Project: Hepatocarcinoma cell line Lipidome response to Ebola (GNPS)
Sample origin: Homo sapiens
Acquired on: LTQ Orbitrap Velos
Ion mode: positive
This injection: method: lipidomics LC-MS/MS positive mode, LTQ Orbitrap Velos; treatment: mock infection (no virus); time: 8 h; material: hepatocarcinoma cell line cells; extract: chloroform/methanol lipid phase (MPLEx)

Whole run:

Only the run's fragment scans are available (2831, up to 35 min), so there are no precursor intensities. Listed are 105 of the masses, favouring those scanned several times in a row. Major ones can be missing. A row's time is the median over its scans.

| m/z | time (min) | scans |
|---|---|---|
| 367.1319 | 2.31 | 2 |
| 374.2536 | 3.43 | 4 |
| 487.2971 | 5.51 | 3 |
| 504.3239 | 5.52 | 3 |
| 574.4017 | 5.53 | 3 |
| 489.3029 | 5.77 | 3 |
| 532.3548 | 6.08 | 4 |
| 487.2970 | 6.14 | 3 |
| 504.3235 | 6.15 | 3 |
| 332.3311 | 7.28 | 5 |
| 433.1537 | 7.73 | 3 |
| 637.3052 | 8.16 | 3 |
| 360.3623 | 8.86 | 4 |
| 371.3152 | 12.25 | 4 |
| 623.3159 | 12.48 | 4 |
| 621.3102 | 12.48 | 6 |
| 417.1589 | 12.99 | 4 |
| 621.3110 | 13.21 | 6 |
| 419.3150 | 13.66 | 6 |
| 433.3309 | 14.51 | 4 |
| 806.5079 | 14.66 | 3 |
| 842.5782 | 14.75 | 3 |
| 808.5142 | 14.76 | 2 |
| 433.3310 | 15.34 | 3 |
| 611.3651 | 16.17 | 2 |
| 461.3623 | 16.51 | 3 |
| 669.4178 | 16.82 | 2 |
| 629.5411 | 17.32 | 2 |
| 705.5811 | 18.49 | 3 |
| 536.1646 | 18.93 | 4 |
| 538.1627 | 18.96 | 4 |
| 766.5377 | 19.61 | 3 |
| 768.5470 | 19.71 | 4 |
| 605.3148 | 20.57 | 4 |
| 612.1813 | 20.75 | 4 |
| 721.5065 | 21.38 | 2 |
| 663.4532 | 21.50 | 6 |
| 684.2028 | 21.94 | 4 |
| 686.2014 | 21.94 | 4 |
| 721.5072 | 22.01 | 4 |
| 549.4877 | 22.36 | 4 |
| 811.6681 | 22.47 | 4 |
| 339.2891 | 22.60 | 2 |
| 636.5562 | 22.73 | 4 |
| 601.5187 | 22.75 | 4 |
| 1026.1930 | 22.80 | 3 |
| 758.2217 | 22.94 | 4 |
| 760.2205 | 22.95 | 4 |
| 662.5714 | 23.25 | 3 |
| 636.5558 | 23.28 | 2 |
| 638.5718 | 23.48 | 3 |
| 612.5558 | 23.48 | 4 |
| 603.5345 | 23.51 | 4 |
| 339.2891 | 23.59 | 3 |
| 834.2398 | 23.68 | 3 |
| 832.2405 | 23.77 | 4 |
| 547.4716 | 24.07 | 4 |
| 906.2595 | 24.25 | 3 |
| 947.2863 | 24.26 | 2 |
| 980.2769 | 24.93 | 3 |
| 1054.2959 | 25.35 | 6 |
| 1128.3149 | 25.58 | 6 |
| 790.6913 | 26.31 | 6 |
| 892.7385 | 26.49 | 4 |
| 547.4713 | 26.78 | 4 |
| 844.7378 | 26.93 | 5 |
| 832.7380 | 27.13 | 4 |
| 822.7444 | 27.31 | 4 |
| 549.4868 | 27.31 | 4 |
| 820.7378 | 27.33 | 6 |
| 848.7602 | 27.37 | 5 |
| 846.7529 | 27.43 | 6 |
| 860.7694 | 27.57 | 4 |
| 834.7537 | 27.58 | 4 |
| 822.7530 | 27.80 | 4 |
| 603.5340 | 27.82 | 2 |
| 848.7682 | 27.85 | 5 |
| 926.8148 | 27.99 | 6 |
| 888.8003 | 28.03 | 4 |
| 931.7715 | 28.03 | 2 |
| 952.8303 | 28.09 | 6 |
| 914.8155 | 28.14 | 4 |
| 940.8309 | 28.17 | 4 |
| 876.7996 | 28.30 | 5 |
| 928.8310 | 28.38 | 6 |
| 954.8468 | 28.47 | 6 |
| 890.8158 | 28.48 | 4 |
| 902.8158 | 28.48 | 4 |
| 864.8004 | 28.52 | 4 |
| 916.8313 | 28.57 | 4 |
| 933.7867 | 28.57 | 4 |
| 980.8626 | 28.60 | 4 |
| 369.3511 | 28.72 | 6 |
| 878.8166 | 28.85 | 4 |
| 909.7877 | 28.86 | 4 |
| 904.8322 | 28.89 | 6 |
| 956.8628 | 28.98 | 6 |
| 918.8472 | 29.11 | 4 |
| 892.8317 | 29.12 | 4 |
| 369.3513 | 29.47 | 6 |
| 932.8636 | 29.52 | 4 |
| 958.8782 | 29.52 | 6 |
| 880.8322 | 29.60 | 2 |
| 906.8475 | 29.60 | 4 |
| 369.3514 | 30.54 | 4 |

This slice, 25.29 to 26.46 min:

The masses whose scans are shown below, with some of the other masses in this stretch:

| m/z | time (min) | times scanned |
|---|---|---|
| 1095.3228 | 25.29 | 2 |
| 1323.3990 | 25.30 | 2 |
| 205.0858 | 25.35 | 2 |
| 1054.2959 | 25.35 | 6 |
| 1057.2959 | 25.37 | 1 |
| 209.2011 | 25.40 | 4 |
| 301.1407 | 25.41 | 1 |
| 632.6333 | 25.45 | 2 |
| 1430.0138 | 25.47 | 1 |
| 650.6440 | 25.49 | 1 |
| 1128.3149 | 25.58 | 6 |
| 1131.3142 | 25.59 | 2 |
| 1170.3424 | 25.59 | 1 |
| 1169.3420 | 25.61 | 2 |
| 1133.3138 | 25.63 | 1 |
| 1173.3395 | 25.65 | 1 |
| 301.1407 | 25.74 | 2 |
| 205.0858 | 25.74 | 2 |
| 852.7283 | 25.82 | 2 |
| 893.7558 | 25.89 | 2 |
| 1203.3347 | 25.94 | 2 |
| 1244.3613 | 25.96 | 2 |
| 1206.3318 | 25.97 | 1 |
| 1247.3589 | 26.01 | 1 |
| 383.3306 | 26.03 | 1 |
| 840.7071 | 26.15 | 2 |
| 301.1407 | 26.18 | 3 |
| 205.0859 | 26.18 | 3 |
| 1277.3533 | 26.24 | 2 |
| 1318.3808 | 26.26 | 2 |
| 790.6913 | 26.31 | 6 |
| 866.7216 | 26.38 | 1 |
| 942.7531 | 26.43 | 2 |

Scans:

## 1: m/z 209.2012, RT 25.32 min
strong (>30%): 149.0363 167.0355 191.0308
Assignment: Composition C13H25N2+; not identified further. This scan alone may not settle the call. Much of the strong signal is not assigned to this ion.

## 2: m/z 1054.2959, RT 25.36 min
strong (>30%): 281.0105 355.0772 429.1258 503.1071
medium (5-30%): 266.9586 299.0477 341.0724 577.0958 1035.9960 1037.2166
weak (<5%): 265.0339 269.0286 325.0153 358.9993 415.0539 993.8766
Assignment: Likely siloxane background ion. This scan alone may not settle the call. Estimated probability 0.93.

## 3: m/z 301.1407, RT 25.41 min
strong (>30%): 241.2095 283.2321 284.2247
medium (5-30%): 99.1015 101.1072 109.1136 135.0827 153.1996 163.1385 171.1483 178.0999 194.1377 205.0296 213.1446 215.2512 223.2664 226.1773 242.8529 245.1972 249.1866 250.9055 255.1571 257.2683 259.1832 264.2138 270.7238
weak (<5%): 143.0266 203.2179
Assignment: Best ion formula, uncertain: C16H22NaO4+. This scan alone may not settle the call.

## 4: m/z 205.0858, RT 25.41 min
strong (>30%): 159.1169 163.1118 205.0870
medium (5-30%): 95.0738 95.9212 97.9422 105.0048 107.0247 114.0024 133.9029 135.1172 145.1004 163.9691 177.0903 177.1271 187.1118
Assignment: Best ion formula, uncertain: C12H13O3+. This scan alone may not settle the call.

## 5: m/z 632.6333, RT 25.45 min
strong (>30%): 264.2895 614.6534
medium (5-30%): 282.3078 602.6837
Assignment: Composition C42H82NO2+; not identified further. This scan alone may not settle the call. Much of the strong signal is not assigned to this ion.

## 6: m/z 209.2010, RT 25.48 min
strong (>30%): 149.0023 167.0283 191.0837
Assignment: Composition C13H25N2+; not identified further. This scan alone may not settle the call. Much of the strong signal is not assigned to this ion.

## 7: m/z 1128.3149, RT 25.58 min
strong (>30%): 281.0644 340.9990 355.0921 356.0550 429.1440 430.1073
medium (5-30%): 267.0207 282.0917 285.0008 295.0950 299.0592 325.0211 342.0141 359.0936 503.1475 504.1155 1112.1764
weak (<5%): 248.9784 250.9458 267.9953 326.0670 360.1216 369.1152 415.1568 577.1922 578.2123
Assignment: Likely siloxane background ion. This scan alone may not settle the call. Estimated probability 0.93.

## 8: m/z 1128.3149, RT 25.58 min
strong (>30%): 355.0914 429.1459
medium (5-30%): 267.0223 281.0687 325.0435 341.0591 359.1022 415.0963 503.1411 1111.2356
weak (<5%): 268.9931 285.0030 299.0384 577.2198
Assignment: Likely siloxane background ion. This scan alone may not settle the call. Estimated probability 0.93.

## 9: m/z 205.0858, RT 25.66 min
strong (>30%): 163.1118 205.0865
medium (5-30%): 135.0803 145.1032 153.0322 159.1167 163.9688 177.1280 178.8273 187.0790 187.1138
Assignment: Best ion formula, uncertain: C12H13O3+. This scan alone may not settle the call.

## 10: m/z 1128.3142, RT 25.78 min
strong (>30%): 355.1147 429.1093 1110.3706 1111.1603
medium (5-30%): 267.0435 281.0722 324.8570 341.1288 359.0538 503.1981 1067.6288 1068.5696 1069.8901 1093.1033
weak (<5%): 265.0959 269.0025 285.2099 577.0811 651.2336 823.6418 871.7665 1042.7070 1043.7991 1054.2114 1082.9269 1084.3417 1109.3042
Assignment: Likely siloxane background ion. This scan alone may not settle the call. Estimated probability 0.93.

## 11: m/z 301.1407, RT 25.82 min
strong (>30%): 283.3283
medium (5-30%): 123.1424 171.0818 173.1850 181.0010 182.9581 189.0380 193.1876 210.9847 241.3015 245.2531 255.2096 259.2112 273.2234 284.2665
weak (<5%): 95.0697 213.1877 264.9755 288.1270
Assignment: Best ion formula, uncertain: C16H22NaO4+. This scan alone may not settle the call. Much of the strong signal is not assigned to this ion.

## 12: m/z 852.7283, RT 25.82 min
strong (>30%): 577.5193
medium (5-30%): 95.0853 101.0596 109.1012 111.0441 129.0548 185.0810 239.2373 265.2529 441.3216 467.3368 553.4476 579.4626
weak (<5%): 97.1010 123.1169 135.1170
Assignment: Best ion formula, uncertain: C51H98NO8+.
Fragment ions: 95.0853 = C7H11+; 101.0596 = C5H9O2+; 109.1012 = C8H13+; 111.0441 = C6H7O2+; 129.0548 = C6H9O3+; 185.0810 = C9H13O4+; 239.2373 = C16H31O+; 265.2529 = C18H33O+; 441.3216 = C25H45O6+; 467.3368 = C27H47O6+; 553.4476 = C33H61O6+; 577.5193 = C37H69O4+; 579.4626 = C35H63O6+

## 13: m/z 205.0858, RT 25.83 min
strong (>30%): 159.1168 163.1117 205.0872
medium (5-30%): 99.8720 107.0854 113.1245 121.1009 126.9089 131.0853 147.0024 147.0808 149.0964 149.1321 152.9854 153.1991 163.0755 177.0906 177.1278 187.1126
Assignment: Best ion formula, uncertain: C12H13O3+. This scan alone may not settle the call.

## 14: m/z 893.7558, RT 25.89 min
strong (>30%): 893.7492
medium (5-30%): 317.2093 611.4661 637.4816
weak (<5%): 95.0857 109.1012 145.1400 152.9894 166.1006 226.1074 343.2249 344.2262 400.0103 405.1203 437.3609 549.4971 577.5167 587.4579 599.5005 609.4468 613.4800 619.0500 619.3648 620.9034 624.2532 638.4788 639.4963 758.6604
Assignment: Small ions: 109.1012 C8H13+, 95.0857 C7H11+. No formula scored well. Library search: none.

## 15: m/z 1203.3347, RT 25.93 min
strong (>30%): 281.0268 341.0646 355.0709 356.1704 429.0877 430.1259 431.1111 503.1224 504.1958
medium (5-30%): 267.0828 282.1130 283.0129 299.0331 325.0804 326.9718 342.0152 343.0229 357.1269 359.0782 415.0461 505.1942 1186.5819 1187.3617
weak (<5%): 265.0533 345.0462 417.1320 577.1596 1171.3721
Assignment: Likely siloxane background ion. This scan alone may not settle the call. Estimated probability 0.93.

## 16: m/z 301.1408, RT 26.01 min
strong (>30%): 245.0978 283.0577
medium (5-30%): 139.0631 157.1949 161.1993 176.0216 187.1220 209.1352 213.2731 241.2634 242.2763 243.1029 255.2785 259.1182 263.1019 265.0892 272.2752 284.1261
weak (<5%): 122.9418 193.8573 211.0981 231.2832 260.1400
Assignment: Composition C16H22NaO4+; not identified further. Another ion of the same compound would help confirm this.

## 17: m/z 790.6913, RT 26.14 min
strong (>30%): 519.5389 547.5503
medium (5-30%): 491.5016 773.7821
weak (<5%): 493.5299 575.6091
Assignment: Best ion formula, uncertain: C49H92NO6+. This scan alone may not settle the call.

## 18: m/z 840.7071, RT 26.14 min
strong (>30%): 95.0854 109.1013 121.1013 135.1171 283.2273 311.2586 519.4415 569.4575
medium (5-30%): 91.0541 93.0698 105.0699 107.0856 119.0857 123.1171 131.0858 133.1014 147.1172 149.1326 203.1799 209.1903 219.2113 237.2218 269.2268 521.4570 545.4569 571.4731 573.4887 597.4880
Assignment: triacylglycerol; TG 50:6; C53H90O6; [M+NH4]+. Only the total of carbons and double bonds is known.
Fragment ions: 91.0541 = C7H7+; 93.0698 = C7H9+; 95.0854 = C7H11+; 105.0699 = C8H9+; 107.0856 = C8H11+; 109.1013 = C8H13+; 119.0857 = C9H11+; 121.1013 = C9H13+; 123.1171 = C9H15+; 131.0858 = C10H11+; 133.1014 = C10H13+; 135.1171 = C10H15+; 147.1172 = C11H15+; 149.1326 = C11H17+; 203.1799 = C15H23+; 209.1903 = C14H25O+; 219.2113 = C16H27+; 237.2218 = C16H29O+; 269.2268 = C20H29+; 283.2273 = C17H31O3+; 311.2586 = C19H35O3+; 519.4415 = C33H59O4+; 521.4570 = C33H61O4+; 545.4569 = C35H61O4+; 569.4575 = C37H61O4+; 571.4731 = C37H63O4+; 573.4887 = C37H65O4+; 597.4880 = C39H65O4+

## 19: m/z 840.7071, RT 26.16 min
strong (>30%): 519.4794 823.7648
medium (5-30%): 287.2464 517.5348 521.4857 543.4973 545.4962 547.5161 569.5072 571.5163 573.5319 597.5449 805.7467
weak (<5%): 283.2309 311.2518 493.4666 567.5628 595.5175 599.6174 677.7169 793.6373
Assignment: Best ion formula, uncertain: C53H94NO6+.

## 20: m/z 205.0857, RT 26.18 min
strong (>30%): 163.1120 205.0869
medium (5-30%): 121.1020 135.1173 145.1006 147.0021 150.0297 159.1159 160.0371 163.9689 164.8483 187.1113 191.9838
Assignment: Best ion formula, uncertain: C12H13O3+. This scan alone may not settle the call.

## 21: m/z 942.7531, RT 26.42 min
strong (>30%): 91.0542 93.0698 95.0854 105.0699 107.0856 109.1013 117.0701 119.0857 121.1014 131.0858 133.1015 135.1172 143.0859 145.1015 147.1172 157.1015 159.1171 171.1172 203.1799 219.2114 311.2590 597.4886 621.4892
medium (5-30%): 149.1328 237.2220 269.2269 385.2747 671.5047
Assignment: Lipid: TG 58:11 (C61H96O6, [M+NH4]+).
Fragment ions: 91.0542 = C7H7+; 93.0698 = C7H9+; 95.0854 = C7H11+; 105.0699 = C8H9+; 107.0856 = C8H11+; 109.1013 = C8H13+; 117.0701 = C9H9+; 119.0857 = C9H11+; 121.1014 = C9H13+; 131.0858 = C10H11+; 133.1015 = C10H13+; 135.1172 = C10H15+; 143.0859 = C11H11+; 145.1015 = C11H13+; 147.1172 = C11H15+; 149.1328 = C11H17+; 157.1015 = C12H13+; 159.1171 = C12H15+; 171.1172 = C13H15+; 203.1799 = C15H23+; 219.2114 = C16H27+; 237.2220 = C16H29O+; 269.2269 = C20H29+; 311.2590 = C19H35O3+; 385.2747 = C25H37O3+; 597.4886 = C39H65O4+; 621.4892 = C41H65O4+; 671.5047 = C45H67O4+

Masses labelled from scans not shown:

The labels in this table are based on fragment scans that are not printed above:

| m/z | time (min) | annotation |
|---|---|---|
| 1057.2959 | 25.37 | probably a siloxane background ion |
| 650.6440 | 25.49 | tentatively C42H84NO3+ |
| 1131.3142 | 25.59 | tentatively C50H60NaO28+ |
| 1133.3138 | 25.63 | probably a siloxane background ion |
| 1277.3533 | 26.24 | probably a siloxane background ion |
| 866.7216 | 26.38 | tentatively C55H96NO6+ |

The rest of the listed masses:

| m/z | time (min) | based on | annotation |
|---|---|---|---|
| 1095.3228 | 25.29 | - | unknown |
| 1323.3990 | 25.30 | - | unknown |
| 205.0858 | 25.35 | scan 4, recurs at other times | tentatively C12H13O3+ (perhaps background, or a peak's tail) |
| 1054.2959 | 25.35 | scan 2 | probably a siloxane background ion |
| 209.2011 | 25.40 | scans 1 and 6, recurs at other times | probably C13H25N2+ (the spectrum may be mixed) (perhaps background, or a peak's tail) |
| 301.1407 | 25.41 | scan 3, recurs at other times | tentatively C16H22NaO4+ (perhaps background, or a peak's tail) |
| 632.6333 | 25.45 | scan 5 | probably C42H82NO2+ (the spectrum may be mixed) |
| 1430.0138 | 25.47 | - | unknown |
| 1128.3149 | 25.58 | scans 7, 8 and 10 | probably a siloxane background ion |
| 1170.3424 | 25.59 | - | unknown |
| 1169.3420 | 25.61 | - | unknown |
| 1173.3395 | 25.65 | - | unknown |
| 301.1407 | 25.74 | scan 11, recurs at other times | tentatively C16H22NaO4+ (the spectrum may be mixed) (perhaps background, or a peak's tail) |
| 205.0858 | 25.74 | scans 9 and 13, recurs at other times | tentatively C12H13O3+ (perhaps background, or a peak's tail) |
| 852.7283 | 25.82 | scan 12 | tentatively C51H98NO8+ |
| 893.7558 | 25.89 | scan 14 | unknown |
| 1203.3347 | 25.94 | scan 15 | probably a siloxane background ion |
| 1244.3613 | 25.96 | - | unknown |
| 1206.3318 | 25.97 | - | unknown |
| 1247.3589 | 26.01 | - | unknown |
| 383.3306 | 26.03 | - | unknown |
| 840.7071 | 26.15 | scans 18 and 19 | TG 50:6, C53H90O6 [M+NH4]+ |
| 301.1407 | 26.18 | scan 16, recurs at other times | probably C16H22NaO4+ (perhaps background, or a peak's tail) |
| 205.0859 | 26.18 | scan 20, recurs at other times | tentatively C12H13O3+ (perhaps background, or a peak's tail) |
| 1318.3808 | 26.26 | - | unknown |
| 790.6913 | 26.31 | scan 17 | tentatively C49H92NO6+ |
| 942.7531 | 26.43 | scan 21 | TG 58:11, C61H96O6 [M+NH4]+ |